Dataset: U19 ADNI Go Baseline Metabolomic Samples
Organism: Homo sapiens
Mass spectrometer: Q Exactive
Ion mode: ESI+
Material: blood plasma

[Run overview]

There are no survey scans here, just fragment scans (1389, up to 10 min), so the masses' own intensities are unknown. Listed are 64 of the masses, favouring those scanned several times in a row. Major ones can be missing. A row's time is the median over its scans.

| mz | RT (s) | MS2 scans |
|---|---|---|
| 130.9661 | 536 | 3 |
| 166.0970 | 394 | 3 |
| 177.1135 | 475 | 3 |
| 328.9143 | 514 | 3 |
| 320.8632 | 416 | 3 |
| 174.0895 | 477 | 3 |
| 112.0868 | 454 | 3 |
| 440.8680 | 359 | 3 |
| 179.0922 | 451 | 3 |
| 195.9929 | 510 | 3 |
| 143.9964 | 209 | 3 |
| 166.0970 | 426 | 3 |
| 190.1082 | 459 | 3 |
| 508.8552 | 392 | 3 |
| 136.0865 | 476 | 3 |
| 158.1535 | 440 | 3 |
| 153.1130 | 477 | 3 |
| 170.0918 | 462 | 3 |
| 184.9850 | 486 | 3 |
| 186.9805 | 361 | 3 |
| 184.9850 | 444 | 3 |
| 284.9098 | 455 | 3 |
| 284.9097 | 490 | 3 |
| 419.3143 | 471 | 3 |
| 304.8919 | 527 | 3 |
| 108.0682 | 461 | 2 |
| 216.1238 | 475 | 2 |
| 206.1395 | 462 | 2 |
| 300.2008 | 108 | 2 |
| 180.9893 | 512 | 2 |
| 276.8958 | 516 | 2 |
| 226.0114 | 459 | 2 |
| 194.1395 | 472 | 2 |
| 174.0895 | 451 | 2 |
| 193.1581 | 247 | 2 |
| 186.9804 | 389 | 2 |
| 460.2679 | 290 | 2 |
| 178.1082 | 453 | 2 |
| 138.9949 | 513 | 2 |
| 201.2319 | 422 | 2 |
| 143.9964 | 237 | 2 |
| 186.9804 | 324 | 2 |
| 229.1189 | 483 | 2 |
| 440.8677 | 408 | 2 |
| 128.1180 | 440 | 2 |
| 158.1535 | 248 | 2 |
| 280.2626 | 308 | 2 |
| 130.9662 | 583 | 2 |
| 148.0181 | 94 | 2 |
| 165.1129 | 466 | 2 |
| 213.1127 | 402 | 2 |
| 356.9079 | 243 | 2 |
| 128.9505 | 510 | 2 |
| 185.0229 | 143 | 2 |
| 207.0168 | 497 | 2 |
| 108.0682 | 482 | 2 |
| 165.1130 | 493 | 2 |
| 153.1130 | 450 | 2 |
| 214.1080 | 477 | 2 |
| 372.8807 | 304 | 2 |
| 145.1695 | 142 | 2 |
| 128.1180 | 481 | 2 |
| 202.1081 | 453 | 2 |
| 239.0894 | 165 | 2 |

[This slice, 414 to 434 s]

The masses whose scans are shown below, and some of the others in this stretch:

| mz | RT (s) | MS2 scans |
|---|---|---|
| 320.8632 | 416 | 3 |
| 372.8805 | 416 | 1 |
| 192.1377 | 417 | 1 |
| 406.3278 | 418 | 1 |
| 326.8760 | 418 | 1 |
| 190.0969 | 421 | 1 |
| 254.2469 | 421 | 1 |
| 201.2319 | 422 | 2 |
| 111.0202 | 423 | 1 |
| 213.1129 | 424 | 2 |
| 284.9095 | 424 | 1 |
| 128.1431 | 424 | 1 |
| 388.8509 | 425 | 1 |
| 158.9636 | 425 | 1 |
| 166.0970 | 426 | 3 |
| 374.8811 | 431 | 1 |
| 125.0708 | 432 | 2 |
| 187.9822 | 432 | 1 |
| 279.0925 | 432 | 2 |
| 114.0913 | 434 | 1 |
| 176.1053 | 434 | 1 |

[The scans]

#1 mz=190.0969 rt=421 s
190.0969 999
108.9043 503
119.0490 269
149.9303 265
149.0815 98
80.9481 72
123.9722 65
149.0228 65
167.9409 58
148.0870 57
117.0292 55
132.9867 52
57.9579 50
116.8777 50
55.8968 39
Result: Likely inorganic or metal-containing ion. This scan alone may not settle the call. Confidence 0.78.

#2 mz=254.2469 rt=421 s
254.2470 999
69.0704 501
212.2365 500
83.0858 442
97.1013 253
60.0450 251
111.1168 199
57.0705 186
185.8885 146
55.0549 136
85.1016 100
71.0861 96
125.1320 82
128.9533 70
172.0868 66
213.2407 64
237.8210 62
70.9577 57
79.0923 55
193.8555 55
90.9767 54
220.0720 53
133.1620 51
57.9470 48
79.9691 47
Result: C16H32NO+; most likely C16H31NO as [M+H]+. No structure assigned. Confidence 0.79.
Fragment ions: 55.0549 C4H7+; 57.0705 C4H9+; 60.0450 C2H6NO+; 69.0704 C5H9+; 71.0861 C5H11+; 83.0858 C6H11+; 85.1016 C6H13+; 97.1013 C7H13+; 111.1168 C8H15+; 125.1320 C9H17+; 212.2365 C14H30N+ (loss of C2H2O); 254.2470 C16H32NO+ precursor

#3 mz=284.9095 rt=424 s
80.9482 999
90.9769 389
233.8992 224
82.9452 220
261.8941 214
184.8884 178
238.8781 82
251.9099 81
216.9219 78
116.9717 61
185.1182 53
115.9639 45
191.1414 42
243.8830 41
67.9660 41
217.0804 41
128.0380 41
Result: Likely inorganic or metal-containing ion. Confidence 0.80.

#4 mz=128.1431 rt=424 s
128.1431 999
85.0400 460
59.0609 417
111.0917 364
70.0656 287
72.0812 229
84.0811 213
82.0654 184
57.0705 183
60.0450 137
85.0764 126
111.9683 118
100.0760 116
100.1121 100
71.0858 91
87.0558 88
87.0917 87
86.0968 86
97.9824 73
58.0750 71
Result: C8H18N+; most likely C8H17N as [M+H]+. No structure assigned.

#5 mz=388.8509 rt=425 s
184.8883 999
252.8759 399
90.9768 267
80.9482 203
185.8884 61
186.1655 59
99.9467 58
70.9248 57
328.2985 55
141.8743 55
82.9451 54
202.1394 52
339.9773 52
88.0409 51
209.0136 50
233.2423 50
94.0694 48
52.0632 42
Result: Likely inorganic or metal-containing ion. Confidence 0.80.

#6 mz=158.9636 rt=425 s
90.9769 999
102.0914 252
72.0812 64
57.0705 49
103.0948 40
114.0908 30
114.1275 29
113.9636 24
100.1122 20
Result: Likely salt cluster ion. Confidence 0.80.

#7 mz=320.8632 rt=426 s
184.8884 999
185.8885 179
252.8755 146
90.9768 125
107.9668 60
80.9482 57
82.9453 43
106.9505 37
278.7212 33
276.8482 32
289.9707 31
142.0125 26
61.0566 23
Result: Likely inorganic or metal-containing ion. Confidence 0.80.

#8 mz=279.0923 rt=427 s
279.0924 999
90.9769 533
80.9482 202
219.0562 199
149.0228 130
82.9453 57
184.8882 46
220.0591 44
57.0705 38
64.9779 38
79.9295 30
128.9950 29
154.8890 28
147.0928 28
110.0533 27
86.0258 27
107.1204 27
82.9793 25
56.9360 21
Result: The ion is C18H16OP+. This scan alone may not settle the call. Much of the strong signal is not assigned to this ion.

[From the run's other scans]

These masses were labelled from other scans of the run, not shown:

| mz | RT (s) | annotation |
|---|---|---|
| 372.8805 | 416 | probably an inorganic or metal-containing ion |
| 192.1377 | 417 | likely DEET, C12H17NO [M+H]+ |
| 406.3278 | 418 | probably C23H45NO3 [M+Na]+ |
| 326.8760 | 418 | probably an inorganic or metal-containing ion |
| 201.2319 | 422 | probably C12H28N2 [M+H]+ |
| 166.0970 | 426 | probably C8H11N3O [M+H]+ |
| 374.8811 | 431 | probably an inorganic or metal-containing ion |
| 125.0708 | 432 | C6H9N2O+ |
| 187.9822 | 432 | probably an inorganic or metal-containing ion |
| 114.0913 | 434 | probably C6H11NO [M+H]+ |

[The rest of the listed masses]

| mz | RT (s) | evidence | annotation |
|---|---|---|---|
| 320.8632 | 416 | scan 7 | probably an inorganic or metal-containing ion |
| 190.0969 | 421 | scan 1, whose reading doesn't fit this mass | no label |
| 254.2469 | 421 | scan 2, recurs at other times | probably C16H31NO [M+H]+ (perhaps background, or a peak's tail) |
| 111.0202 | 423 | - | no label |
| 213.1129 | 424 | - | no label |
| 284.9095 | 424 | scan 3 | probably an inorganic or metal-containing ion |
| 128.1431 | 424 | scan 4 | probably C8H17N [M+H]+ |
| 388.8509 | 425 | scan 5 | probably an inorganic or metal-containing ion |
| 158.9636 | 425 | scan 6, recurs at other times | probably a salt cluster ion (perhaps background, or a peak's tail) |
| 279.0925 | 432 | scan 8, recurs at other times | probably C18H16OP+ (the spectrum may be mixed) (perhaps background, or a peak's tail) |
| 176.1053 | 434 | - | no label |